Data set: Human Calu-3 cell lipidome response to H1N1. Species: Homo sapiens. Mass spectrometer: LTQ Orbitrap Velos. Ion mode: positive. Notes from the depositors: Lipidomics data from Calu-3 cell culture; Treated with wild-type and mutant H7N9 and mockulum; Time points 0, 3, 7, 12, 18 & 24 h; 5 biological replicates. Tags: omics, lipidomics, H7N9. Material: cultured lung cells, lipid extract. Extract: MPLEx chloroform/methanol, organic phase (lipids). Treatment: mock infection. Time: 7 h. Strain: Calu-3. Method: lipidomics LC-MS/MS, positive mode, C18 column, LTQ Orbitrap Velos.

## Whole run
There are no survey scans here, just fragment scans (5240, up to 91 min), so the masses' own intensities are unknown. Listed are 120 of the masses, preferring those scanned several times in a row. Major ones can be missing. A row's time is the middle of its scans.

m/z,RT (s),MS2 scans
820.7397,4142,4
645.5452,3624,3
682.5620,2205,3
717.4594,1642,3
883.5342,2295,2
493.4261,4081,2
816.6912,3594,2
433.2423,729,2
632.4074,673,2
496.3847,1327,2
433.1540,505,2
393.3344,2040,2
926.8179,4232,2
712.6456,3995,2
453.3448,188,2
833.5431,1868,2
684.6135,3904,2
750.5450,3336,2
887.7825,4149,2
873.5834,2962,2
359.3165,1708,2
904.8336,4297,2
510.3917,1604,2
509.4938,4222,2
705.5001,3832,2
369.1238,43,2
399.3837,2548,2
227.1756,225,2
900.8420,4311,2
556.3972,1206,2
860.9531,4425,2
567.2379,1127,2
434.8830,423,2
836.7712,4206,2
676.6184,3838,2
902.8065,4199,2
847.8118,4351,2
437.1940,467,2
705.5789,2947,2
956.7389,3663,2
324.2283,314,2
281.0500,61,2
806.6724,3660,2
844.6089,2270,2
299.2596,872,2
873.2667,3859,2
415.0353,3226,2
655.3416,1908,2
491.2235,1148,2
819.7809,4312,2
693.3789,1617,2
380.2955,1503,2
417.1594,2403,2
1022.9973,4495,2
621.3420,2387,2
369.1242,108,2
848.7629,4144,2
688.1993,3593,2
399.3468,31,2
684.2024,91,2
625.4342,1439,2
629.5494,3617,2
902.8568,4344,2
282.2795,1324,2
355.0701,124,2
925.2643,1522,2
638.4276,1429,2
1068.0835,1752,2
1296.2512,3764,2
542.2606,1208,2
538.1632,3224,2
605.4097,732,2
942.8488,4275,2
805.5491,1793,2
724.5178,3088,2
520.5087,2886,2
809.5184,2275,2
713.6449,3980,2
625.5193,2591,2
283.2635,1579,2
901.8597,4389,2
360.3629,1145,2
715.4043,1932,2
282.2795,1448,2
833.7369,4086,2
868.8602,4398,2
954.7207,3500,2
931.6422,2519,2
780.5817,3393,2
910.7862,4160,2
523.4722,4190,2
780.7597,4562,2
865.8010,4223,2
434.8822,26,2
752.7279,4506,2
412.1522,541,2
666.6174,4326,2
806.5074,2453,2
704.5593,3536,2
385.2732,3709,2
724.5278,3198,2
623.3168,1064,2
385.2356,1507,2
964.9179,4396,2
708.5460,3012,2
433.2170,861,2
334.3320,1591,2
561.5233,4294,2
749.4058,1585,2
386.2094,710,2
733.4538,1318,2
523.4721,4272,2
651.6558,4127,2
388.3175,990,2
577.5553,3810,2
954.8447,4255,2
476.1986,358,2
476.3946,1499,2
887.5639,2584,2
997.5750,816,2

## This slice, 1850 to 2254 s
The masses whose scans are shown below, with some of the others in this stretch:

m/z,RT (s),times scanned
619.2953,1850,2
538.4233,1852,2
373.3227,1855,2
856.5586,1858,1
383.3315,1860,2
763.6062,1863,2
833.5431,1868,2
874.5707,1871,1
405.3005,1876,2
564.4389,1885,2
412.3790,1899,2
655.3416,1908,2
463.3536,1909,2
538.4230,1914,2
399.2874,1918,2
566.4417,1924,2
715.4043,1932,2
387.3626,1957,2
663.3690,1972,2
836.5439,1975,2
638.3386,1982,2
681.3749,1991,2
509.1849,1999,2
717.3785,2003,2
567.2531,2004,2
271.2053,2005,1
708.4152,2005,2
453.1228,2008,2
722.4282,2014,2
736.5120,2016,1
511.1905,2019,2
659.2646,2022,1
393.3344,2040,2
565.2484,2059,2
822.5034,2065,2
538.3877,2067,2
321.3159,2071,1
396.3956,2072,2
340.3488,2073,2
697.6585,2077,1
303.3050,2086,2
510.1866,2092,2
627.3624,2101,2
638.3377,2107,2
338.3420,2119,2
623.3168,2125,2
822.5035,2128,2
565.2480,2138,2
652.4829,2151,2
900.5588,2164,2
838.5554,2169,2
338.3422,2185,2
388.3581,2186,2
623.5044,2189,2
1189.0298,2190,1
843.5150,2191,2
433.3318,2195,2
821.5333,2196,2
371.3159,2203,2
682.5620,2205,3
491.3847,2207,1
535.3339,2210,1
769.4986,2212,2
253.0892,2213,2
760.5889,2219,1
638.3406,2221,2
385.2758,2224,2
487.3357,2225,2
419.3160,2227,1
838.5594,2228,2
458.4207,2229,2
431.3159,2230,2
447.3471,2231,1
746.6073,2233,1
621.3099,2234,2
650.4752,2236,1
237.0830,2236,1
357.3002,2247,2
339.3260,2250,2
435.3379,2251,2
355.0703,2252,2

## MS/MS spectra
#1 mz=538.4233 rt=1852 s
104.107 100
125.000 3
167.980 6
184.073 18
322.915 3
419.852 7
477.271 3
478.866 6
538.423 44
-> C28H61NO6P+; most likely C28H60NO6P as [M+H]+. No structure assigned.
Assigned peaks:
538.423: precursor
184.073: C5H15NO4P+
104.107: C5H14NO+

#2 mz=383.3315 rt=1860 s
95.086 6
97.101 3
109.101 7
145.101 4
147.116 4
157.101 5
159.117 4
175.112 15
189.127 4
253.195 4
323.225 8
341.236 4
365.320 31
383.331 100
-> Composition C27H43O+; not identified further. Class: Steroids and steroid derivatives.
Ranked candidates:
cholestan-6-oxo-3,5-diol (LMST01010126), CC(C)CCCC(C)C1CCC2C3CC(=O)C4(O)CC(O)CCC4(C)C3CCC12C as [M+H-2H2O]+: 9%
CC(C)CCCC(C)C1CCC2C3=CC=C4CC(=O)CCC4(C)C3CCC21C as [M+H]+: 8%
none of these: 83%
Assigned peaks:
383.331: precursor
365.320: C27H41+ (H2O lost)
253.195: C19H25+
189.127: C13H17O+
175.112: C12H15O+
159.117: C12H15+
157.101: C12H13+
147.116: C11H15+
145.101: C11H13+
109.101: C8H13+
97.101: C7H13+
95.086: C7H11+

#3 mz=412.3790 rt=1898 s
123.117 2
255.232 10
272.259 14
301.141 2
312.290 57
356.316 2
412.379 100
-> C25H50NO3+; most likely C25H49NO3 as [M+H]+. No structure assigned. Class: Fatty Acyls.
Ranked candidates for C25H49NO3 [M+H]+:
CCCCCCCCCCCCCC(=O)OCCN1C(C)(C)CC(O)CC1(C)C (in silico): 18%
none of these: 82%
Assigned peaks:
412.379: precursor
356.316: C21H42NO3+ (C4H8 lost)
312.290: C19H38NO2+
272.259: C16H34NO2+
255.232: C16H31O2+

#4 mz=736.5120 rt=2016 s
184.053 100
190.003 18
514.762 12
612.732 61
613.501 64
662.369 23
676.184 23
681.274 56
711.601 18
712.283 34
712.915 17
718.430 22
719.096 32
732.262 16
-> A weak lead: PS 32:0, C38H74NO10P, [M+H]+.

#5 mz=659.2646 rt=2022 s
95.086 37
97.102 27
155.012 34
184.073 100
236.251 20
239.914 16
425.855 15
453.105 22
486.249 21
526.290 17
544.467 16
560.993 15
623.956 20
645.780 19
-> By mass alone: 97.102 C7H13+, 95.086 C7H11+.

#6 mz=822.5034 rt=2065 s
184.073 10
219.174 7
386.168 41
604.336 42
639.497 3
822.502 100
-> Best ion formula, uncertain: C48H69N3NaO7+.
Ranked candidates for C48H69N3O7 [M+Na]+:
CC(C)(C)c1cc(Cn2c(=O)n(Cc3cc(C(C)(C)C)c(O)c(C(C)(C)C)c3)c(=O)n(Cc3cc(C(C)(C)C)c(O)c(C(C)(C)CO)c3)c2=O)cc(C(C)(C)C)c1O (in silico): 6%
CC(C)(C)c1cc(Cn2c(=O)n(Cc3cc(C(C)(C)C)c(O)c(C(C)(C)C)c3)c(=O)n(Cc3cc(C(C)(C)C)c(O)c(C(C)(C)C)c3O)c2=O)cc(C(C)(C)C)c1O (in silico): 5%
CC(C)(C)c1cc(Cn2c(=O)n(Cc3cc(C(C)(C)C)c(O)c(C(C)(C)C)c3)c(=O)n(C(O)c3cc(C(C)(C)C)c(O)c(C(C)(C)C)c3)c2=O)cc(C(C)(C)C)c1O (in silico): 4%
none of these: 85%
Assigned peaks:
822.502: precursor
386.168: C18H25N3NaO5+
219.174: C15H23O+

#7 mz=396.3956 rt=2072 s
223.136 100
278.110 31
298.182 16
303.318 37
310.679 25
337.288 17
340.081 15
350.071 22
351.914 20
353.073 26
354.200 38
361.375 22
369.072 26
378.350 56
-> No annotation.

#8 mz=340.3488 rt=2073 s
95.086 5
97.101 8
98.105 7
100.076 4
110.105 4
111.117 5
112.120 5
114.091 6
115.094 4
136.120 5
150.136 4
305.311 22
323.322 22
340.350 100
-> Mass differences fit NH3 to 323.322, H2O + NH3 to 305.311. By mass alone: 114.091 C6H12NO+, 111.117 C8H15+, 100.076 C5H10NO+, 97.101 C7H13+, 95.086 C7H11+.

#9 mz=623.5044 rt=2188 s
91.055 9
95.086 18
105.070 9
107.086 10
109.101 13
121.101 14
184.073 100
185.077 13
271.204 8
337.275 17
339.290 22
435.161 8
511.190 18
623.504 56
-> By mass alone: 121.101 C9H13+, 109.101 C8H13+, 107.086 C8H11+, 105.070 C8H9+, 95.086 C7H11+, 91.055 C7H7+. Tentative formulas, best first: C41H67O4+ 0.45.

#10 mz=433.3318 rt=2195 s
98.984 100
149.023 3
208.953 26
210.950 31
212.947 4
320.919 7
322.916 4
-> Best ion formula, uncertain: C27H45O4+. Another ion of the same compound would help confirm this. Much of the strong signal is not assigned to this ion.

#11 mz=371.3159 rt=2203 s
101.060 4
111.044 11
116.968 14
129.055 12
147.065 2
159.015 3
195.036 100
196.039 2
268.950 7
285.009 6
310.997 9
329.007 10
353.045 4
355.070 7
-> Composition C22H43O4+; not identified further. Much of the strong signal is not assigned to this ion.

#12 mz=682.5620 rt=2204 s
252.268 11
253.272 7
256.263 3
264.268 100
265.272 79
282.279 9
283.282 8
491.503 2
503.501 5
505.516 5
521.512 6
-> Probably HexCer 34:1;O2, C40H77NO8, as [M+H-H2O]+. A better scan would help confirm this.
Assigned peaks:
282.279: C18H36NO+
264.268: C18H34N+
252.268: C17H34N+

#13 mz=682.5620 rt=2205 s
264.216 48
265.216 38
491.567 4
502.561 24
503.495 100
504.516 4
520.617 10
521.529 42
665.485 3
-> Composition C40H76NO7+; not identified further. A better scan would help confirm this.

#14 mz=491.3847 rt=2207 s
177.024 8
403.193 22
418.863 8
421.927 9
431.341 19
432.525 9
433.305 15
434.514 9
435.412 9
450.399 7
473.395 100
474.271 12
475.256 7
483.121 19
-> Best ion formula, uncertain: C29H51N2O4+. A better scan would help confirm this. Much of the strong signal is not assigned to this ion.

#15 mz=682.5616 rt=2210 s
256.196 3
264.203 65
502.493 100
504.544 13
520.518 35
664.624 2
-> Best ion formula, uncertain: C40H76NO7+. A better scan would help confirm this.

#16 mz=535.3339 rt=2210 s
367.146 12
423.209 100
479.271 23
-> Mass differences fit C4H8 to 479.271. Tentative formulas, best first: C34H48O3P+ 0.20.

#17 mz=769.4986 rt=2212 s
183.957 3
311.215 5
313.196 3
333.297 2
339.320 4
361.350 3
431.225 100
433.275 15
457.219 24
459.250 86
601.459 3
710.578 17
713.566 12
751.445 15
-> Best ion formula, uncertain: C40H75NaO10P+.

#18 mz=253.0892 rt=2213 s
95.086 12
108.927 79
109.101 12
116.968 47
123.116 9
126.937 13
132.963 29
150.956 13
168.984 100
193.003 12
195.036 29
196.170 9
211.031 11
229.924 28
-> By mass alone: 123.116 C9H15+, 109.101 C8H13+, 95.086 C7H11+.

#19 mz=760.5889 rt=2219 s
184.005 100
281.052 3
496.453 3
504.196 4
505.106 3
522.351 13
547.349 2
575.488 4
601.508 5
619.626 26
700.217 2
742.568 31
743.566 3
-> Best ion formula, uncertain: C42H83NO8P+. A better scan would help confirm this. Much of the strong signal is not assigned to this ion.

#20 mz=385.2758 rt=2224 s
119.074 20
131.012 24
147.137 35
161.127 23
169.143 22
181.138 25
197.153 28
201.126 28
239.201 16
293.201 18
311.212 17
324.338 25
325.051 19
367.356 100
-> Composition C25H37O3+; not identified further. A better scan would help confirm this.

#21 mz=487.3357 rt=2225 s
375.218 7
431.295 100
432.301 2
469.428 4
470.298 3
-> Composition C30H48O3P+; not identified further. A better scan would help confirm this. Much of the strong signal is not assigned to this ion.

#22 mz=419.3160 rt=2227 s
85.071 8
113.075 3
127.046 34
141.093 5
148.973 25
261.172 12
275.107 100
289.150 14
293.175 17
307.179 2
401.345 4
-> Composition C26H43O4+; not identified further. A better scan would help confirm this. Much of the strong signal is not assigned to this ion.

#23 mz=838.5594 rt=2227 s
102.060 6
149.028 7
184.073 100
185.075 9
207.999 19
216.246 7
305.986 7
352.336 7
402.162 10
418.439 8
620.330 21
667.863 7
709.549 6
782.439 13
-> Best ion formula, uncertain: C46H81NO10P+.
Assigned peaks:
418.439: C29H56N+
184.073: C5H15NO4P+

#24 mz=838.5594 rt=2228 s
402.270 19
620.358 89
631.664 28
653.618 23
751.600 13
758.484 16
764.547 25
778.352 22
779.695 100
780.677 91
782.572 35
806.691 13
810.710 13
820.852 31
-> Best ion formula, uncertain: C46H81NO10P+. A better scan would help confirm this.

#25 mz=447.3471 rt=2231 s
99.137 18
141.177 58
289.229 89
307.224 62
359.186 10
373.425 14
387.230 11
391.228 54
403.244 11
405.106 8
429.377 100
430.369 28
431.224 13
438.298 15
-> Best ion formula, uncertain: C28H47O4+. Much of the strong signal is not assigned to this ion.

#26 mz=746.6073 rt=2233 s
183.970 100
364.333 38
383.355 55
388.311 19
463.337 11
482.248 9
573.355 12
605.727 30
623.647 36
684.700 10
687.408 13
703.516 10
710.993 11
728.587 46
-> Best ion formula, uncertain: C42H85NO7P+.

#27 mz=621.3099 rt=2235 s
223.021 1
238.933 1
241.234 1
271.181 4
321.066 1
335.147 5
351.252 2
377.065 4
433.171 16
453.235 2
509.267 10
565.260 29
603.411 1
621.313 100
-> Composition C33H51O7P2+; not identified further. A better scan would help confirm this.

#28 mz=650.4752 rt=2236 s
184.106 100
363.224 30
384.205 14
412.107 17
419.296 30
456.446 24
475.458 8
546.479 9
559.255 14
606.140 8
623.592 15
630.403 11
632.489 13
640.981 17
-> Best ion formula, uncertain: C34H69NO8P+. A better scan would help confirm this.

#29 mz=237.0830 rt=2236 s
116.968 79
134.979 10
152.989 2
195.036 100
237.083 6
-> Reads as inorganic or metal-containing ion.

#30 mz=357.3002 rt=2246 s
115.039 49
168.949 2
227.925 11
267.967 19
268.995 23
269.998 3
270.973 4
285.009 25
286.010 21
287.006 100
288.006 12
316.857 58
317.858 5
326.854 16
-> Best ion formula, uncertain: C21H41O4+. A better scan would help confirm this. Much of the strong signal is not assigned to this ion.

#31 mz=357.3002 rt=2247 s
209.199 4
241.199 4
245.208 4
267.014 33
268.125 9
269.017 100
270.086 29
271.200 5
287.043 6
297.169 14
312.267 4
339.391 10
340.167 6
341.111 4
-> Best ion formula, uncertain: C21H41O4+. A better scan would help confirm this.

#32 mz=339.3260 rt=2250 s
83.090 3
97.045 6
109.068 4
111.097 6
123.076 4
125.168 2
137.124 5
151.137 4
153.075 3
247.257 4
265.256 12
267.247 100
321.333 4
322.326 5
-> Best ion formula, uncertain: C22H43O2+. Much of the strong signal is not assigned to this ion.

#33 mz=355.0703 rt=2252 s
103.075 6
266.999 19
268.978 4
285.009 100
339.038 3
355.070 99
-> Reads as siloxane background ion.

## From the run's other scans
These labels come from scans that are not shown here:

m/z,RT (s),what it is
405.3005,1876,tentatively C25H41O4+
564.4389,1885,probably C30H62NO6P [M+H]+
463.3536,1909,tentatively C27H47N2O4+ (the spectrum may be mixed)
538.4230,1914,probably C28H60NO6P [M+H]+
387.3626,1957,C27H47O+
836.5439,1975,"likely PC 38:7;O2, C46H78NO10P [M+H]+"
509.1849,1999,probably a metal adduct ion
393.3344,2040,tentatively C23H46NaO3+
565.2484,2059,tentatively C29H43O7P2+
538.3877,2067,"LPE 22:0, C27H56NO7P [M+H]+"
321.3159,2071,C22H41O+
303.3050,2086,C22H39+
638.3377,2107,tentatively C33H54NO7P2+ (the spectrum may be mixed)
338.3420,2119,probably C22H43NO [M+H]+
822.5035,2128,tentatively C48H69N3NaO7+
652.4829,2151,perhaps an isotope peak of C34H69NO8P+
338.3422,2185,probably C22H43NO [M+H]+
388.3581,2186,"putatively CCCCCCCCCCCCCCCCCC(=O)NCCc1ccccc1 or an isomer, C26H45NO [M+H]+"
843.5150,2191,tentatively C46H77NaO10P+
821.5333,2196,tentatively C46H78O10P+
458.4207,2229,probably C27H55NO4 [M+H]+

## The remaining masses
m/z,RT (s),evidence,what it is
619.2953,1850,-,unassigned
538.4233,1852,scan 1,probably C28H60NO6P [M+H]+
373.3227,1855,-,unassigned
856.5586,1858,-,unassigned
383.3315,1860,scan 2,C27H43O+
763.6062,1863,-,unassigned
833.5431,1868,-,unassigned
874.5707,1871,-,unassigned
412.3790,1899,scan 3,probably C25H49NO3 [M+H]+
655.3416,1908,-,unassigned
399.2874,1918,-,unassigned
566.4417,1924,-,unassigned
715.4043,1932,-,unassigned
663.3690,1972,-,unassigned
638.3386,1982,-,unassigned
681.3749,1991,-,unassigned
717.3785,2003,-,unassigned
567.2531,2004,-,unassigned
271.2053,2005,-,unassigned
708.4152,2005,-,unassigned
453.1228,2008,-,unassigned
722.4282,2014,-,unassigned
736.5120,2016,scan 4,"tentatively PS 32:0, C38H74NO10P [M+H]+"
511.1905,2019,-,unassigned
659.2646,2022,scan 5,unassigned
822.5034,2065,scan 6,tentatively C48H69N3NaO7+
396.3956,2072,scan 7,unassigned
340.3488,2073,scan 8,unassigned
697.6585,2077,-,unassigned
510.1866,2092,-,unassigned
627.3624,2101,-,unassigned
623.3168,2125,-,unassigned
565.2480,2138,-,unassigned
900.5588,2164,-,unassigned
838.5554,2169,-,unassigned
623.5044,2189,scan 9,unassigned
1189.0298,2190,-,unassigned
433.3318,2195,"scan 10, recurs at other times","tentatively C27H45O4+ (the spectrum may be mixed) (perhaps background, or a peak's tail)"
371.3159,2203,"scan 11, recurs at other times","probably C22H43O4+ (the spectrum may be mixed) (perhaps background, or a peak's tail)"
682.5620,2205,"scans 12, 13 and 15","likely HexCer 34:1;O2, C40H77NO8 [M+H-H2O]+"
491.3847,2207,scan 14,tentatively C29H51N2O4+ (the spectrum may be mixed)
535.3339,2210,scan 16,unassigned
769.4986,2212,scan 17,tentatively C40H75NaO10P+
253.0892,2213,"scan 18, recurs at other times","unassigned (perhaps background, or a peak's tail)"
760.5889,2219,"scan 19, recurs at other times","tentatively C42H83NO8P+ (the spectrum may be mixed) (perhaps background, or a peak's tail)"
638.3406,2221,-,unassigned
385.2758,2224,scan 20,probably C25H37O3+
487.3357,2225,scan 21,probably C30H48O3P+ (the spectrum may be mixed)
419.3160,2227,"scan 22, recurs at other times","probably C26H43O4+ (the spectrum may be mixed) (perhaps background, or a peak's tail)"
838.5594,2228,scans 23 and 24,tentatively C46H81NO10P+
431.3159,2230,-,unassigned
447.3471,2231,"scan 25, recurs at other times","tentatively C28H47O4+ (the spectrum may be mixed) (perhaps background, or a peak's tail)"
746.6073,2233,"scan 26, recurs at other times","tentatively C42H85NO7P+ (perhaps background, or a peak's tail)"
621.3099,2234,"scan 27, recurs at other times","probably C33H51O7P2+ (perhaps background, or a peak's tail)"
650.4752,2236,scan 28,tentatively C34H69NO8P+
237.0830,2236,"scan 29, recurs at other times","probably an inorganic or metal-containing ion (perhaps background, or a peak's tail)"
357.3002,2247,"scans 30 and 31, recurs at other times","tentatively C21H41O4+ (the spectrum may be mixed) (perhaps background, or a peak's tail)"
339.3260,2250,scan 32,tentatively C22H43O2+ (the spectrum may be mixed)
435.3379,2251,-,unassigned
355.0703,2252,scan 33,probably a siloxane background ion